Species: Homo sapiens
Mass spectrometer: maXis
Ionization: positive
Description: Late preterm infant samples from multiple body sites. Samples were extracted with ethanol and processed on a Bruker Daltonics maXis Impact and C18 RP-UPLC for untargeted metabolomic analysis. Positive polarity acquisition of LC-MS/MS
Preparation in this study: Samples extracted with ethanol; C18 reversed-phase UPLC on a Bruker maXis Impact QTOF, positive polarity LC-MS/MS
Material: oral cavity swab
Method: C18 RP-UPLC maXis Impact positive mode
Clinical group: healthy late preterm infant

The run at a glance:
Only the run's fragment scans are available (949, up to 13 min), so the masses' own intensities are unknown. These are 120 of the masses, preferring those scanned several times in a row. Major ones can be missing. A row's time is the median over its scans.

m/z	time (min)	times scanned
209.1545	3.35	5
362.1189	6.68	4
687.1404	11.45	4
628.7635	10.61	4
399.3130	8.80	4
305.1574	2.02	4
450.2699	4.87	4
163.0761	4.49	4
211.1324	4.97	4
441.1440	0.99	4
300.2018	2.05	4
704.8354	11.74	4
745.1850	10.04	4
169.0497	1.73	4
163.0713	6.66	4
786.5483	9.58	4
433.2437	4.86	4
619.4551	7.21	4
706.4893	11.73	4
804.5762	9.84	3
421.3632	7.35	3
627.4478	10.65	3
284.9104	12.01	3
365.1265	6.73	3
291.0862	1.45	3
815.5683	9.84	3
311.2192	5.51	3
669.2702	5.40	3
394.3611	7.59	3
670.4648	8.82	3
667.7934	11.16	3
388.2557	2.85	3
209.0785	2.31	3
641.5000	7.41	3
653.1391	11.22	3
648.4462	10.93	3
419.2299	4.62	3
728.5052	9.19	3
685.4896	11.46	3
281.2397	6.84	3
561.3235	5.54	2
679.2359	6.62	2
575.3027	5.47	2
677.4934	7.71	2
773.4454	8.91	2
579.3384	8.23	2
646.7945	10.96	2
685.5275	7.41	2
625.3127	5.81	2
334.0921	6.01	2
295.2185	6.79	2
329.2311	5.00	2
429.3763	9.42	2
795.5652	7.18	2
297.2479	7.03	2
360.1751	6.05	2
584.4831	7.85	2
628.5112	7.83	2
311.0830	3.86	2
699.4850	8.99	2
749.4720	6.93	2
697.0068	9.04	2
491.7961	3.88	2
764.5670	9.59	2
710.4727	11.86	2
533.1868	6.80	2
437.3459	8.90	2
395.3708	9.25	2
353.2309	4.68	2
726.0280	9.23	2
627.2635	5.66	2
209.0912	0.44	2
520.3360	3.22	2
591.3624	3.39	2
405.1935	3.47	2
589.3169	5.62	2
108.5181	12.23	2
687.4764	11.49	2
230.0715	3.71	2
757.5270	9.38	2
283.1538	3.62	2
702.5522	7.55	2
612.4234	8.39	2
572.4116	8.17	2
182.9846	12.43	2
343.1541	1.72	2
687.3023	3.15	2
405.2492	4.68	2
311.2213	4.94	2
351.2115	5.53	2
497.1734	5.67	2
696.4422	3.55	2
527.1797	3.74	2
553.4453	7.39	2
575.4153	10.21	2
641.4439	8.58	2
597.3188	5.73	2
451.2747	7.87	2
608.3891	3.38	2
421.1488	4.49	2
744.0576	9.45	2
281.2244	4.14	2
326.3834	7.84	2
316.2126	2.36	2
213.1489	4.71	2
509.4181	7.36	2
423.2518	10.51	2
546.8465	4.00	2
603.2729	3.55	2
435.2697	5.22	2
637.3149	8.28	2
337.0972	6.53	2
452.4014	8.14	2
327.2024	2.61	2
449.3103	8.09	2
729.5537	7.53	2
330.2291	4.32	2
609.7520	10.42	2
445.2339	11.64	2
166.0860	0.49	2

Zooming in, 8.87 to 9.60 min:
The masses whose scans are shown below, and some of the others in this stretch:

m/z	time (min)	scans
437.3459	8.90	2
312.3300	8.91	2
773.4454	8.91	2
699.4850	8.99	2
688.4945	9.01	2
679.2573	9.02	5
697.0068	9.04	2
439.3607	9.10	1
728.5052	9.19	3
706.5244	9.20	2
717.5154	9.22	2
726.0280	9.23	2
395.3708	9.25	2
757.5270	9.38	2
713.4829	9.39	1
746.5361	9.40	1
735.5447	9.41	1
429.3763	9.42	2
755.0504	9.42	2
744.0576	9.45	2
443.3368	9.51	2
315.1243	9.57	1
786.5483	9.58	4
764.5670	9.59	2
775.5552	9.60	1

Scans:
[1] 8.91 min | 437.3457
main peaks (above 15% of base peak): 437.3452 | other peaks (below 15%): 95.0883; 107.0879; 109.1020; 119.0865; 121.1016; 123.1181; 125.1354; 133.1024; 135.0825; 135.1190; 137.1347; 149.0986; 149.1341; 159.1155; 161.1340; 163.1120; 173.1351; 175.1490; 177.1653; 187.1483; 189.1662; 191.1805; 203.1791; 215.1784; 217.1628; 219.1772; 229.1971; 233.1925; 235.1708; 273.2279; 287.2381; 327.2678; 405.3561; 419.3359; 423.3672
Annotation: Best ion formula, uncertain: C30H45O2+. (p = 0.54).
Peaks:
107.0879 C8H11+
109.1020 C8H13+
119.0865 C9H11+
121.1016 C9H13+
123.1181 C9H15+
133.1024 C10H13+
135.0825 C9H11O+
135.1190 C10H15+
137.1347 C10H17+
149.0986 C10H13O+
149.1341 C11H17+
161.1340 C12H17+
163.1120 C11H15O+
173.1351 C13H17+
175.1490 C13H19+
177.1653 C13H21+
187.1483 C14H19+
189.1662 C14H21+
191.1805 C14H23+
203.1791 C15H23+
215.1784 C16H23+
219.1772 C15H23O+
229.1971 C17H25+
233.1925 C16H25O+
235.1708 C15H23O2+
287.2381 C20H31O+
327.2678 C23H35O+
419.3359 C30H43O+ loss of H2O
437.3452 precursor

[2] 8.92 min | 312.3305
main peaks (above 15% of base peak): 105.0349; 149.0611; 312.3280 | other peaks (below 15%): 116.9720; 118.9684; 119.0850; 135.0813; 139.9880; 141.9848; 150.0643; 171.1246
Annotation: Best ion formula, uncertain: C20H42NO+. A better scan would help confirm this. Much of the strong signal is not assigned to this ion.

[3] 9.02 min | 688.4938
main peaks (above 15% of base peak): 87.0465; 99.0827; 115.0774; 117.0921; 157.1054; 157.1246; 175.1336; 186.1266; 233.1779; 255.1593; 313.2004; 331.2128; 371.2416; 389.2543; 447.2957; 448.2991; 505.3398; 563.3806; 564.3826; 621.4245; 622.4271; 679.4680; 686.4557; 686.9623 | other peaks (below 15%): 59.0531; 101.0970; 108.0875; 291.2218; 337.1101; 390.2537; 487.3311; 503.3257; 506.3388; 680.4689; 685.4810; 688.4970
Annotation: Best ion formula, uncertain: C37H70NO10+.
Peaks:
99.0827 C6H11O+
101.0970 C6H13O+
115.0774 C6H11O2+
117.0921 C6H13O2+
157.1246 C9H17O2+
175.1336 C9H19O3+
233.1779 C12H25O4+
255.1593 C14H23O4+
313.2004 C17H29O5+
331.2128 C17H31O6+
389.2543 C20H37O7+
390.2537 C19H36NO7+
447.2957 C23H43O8+
487.3311 C26H47O8+
503.3257 C26H47O9+
505.3398 C26H49O9+
506.3388 C25H48NO9+
563.3806 C29H55O10+
688.4970 precursor

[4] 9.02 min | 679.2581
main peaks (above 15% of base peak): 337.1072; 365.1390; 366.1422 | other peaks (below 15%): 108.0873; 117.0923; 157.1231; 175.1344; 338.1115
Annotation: Ranked ion formulas (unconfirmed): C33H43O15+ 0.35; C31H44NaO15+ 0.15.

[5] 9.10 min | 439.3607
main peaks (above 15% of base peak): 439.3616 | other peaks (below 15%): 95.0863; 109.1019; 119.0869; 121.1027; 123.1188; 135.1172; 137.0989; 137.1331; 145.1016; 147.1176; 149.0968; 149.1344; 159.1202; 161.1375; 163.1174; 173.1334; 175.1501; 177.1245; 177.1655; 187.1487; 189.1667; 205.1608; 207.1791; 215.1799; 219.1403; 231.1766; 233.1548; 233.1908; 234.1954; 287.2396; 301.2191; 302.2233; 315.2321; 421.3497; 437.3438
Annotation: C30H47O2+; most likely C30H46O2 as [M+H]+. No structure assigned. (p = 0.88). Class: Prenol lipids. A better scan would help confirm this.
Peaks:
95.0863 C7H11+
109.1019 C8H13+
119.0869 C9H11+
121.1027 C9H13+
123.1188 C9H15+
135.1172 C10H15+
137.1331 C10H17+
145.1016 C11H13+
147.1176 C11H15+
149.0968 C10H13O+
149.1344 C11H17+
173.1334 C13H17+
175.1501 C13H19+
177.1655 C13H21+
187.1487 C14H19+
189.1667 C14H21+
205.1608 C14H21O+
215.1799 C16H23+
219.1403 C14H19O2+
231.1766 C16H23O+
233.1548 C15H21O2+
233.1908 C16H25O+
287.2396 C20H31O+
301.2191 C20H29O2+
315.2321 C21H31O2+
421.3497 C30H45O+ loss of H2O
439.3616 precursor
Possible structures for C30H46O2 [M+H]+ (probability):
24% Olean-12-ene-3,11-dione, CC1(C)CCC2(C)CCC3(C)C(=CC(=O)C4C5(C)CCC(=O)C(C)(C)C5CCC43C)C2C1
13% CC1CCC2(C)CCC3(C)C(=CC(=O)C4C5(C)CCC(=O)C(C)(C)C5CCC43C)C2C1C
10% CC1(CO)CCC2(C)CCC3(C)C(=CC(=O)C4C5(C)CC=CC(C)(C)C5CCC43C)C2C1
53% none of these

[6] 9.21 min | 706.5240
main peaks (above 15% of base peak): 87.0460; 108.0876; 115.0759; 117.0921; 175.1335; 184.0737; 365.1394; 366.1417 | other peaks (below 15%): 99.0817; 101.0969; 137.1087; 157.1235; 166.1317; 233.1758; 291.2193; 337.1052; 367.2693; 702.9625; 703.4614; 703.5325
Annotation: By mass alone: 137.1087 C8H13N2+, 87.0460 C4H7O2+.

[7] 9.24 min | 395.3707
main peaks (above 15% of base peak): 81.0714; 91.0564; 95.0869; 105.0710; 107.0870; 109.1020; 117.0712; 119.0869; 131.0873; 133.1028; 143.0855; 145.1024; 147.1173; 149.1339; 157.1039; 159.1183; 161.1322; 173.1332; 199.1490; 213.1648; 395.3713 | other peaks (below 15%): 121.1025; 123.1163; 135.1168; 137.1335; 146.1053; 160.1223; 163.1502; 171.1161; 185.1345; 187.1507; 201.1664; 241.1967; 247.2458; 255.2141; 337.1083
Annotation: Best ion formula, uncertain: C29H47+. (p = 0.88). Class: Steroids and steroid derivatives.
Peaks:
81.0714 C6H9+
91.0564 C7H7+
95.0869 C7H11+
105.0710 C8H9+
107.0870 C8H11+
109.1020 C8H13+
117.0712 C9H9+
119.0869 C9H11+
121.1025 C9H13+
123.1163 C9H15+
131.0873 C10H11+
133.1028 C10H13+
135.1168 C10H15+
137.1335 C10H17+
143.0855 C11H11+
145.1024 C11H13+
147.1173 C11H15+
149.1339 C11H17+
159.1183 C12H15+
161.1322 C12H17+
163.1502 C12H19+
171.1161 C13H15+
173.1332 C13H17+
185.1345 C14H17+
187.1507 C14H19+
199.1490 C15H19+
201.1664 C15H21+
213.1648 C16H21+
241.1967 C18H25+
247.2458 C18H31+
255.2141 C19H27+
395.3713 precursor
Possible structures (probability):
19% Ikshusterol, CCC(CCC(C)C1CCC2C3C(O)C=C4CC(O)CCC4(C)C3CCC12C)C(C)C as [M+H-2H2O]+
4% Stigmast-4-ene-3,6-diol, CCC(CCC(C)C1CCC2C3CC(O)C4=CC(O)CCC4(C)C3CCC12C)C(C)C as [M+H-2H2O]+
4% CCC(CCC(C)C1CCC2C3C=CC4=CC=CCC4(C)C3CCC12C)C(C)C as [M+H]+
73% none of these

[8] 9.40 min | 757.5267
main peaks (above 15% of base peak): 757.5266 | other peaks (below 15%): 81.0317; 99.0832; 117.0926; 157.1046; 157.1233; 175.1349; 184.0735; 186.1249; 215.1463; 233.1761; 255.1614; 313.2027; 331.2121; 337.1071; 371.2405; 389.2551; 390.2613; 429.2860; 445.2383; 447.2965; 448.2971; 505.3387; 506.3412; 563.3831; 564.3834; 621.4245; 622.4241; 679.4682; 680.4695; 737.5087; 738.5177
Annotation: Best ion formula, uncertain: C42H75N2NaO6P+. Another ion of the same compound would help confirm this. (p = 0.88).
Peaks:
117.0926 C6H13O2+
157.1233 C9H17O2+
186.1249 C11H17NNa+
215.1463 C15H19O+
757.5266 precursor

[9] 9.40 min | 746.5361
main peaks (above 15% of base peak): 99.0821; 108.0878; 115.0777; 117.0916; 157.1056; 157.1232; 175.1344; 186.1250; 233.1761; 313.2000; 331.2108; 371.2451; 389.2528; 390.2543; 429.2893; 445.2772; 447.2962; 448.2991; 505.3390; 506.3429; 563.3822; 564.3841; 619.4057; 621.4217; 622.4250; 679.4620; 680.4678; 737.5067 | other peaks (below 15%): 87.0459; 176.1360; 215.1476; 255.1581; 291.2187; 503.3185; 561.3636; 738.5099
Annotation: By mass alone: 115.0777 C6H11O2+, 87.0459 C4H7O2+. Ranked ion formulas (unconfirmed): C47H72NO6+ 0.12.

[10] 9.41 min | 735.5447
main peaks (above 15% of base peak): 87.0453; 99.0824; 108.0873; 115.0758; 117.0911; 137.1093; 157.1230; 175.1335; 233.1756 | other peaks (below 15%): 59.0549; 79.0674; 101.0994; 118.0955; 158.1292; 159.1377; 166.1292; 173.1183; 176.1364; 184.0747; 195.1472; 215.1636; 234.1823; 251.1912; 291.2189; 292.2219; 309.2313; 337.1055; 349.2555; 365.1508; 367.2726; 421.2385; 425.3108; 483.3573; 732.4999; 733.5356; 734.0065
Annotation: Best ion formula, uncertain: C42H76N2O6P+. A better scan would help confirm this. (p = 0.85).
Peaks:
87.0453 C4H7O2+
99.0824 C6H11O+
115.0758 C6H11O2+
117.0911 C6H13O2+
157.1230 C9H17O2+
159.1377 C9H19O2+
173.1183 C9H17O3+
175.1335 C9H19O3+
215.1636 C12H23O3+

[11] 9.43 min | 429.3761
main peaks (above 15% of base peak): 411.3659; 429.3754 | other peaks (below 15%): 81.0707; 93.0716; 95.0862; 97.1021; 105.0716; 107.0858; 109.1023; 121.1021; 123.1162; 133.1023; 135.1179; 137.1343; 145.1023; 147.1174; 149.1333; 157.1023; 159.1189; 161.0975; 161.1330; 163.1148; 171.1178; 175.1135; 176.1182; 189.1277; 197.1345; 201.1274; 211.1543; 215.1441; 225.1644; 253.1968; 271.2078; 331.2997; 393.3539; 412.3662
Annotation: [M+H]+ of C29H48O2; a weak lead is CCC(CCC(C)C1CCC2C3C(=O)C=C4CC(O)CCC4(C)C3CCC12C)C(C)C or something close to it. (p = 0.50). Class: Steroids and steroid derivatives.
Peaks:
81.0707 C6H9+
93.0716 C7H9+
95.0862 C7H11+
97.1021 C7H13+
105.0716 C8H9+
107.0858 C8H11+
109.1023 C8H13+
121.1021 C9H13+
123.1162 C9H15+
133.1023 C10H13+
135.1179 C10H15+
137.1343 C10H17+
145.1023 C11H13+
147.1174 C11H15+
149.1333 C11H17+
157.1023 C12H13+
159.1189 C12H15+
161.0975 C11H13O+
161.1330 C12H17+
171.1178 C13H15+
175.1135 C12H15O+
189.1277 C13H17O+
197.1345 C15H17+
201.1274 C14H17O+
215.1441 C15H19O+
225.1644 C17H21+
271.2078 C19H27O+
331.2997 C23H39O+ loss of C6H10O
393.3539 C29H45+ loss of 2 H2O
411.3659 C29H47O+ loss of H2O
429.3754 precursor
Possible structures for C29H48O2 [M+H]+ (probability):
24% CCC(CCC(C)C1CCC2C3C(=O)C=C4CC(O)CCC4(C)C3CCC12C)C(C)C
10% 6alpha-hydroxystigmast-4-en-3-one, CCC(CCC(C)C1CCC2C3CC(O)C4=CC(=O)CCC4(C)C3CCC12C)C(C)C
5% CCC(CCC(C)C1CCC2C3C(C=O)=C4CC(O)CCC4(C)C3CCC12C)C(C)C
61% none of these

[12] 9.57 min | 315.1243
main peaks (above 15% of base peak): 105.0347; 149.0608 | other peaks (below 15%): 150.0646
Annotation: [M+H]+ of C18H18O5; probably Diethylene glycol dibenzoate, O=C(OCCOCCOC(=O)c1ccccc1)c1ccccc1 or a near isomer. (p = 0.89).
Peaks:
105.0347 C7H5O+
149.0608 C9H9O2+
Possible structures for C18H18O5 [M+H]+ (probability):
45% Diethylene glycol dibenzoate, O=C(OCCOCCOC(=O)c1ccccc1)c1ccccc1
55% none of these

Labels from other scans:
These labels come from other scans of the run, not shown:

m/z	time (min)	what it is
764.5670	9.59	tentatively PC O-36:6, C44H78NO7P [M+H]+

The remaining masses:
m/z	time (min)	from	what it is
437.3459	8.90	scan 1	tentatively C30H45O2+
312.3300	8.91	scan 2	tentatively C20H42NO+ (the spectrum may be mixed)
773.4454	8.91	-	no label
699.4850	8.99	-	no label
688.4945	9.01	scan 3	tentatively C37H70NO10+
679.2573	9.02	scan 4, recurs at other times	no label (perhaps background, or a peak's tail)
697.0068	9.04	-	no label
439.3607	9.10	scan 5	probably C30H46O2 [M+H]+
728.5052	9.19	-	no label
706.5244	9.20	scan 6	no label
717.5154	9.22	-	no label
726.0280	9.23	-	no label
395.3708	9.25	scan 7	tentatively C29H47+
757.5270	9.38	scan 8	tentatively C42H75N2NaO6P+
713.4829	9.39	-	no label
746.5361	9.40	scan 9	no label
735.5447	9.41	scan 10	tentatively C42H76N2O6P+
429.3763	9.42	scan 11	tentatively CCC(CCC(C)C1CCC2C3C(=O)C=C4CC(O)CCC4(C)C3CCC12C)C(C)C or an isomer, C29H48O2 [M+H]+
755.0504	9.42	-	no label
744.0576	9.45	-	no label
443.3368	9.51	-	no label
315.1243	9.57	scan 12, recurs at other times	likely Diethylene glycol dibenzoate or an isomer, C18H18O5 [M+H]+, usually a lab contaminant (perhaps background, or a peak's tail)
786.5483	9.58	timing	probably [M+Na]+ of the molecule that gives 764.5670 (tentatively PC O-36:6)
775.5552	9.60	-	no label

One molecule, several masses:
- At 9.59 min, 2 masses probably come from one molecule, tentatively PC O-36:6 (C44H78NO7P): 764.5670 [M+H]+ and 786.5483 [M+Na]+.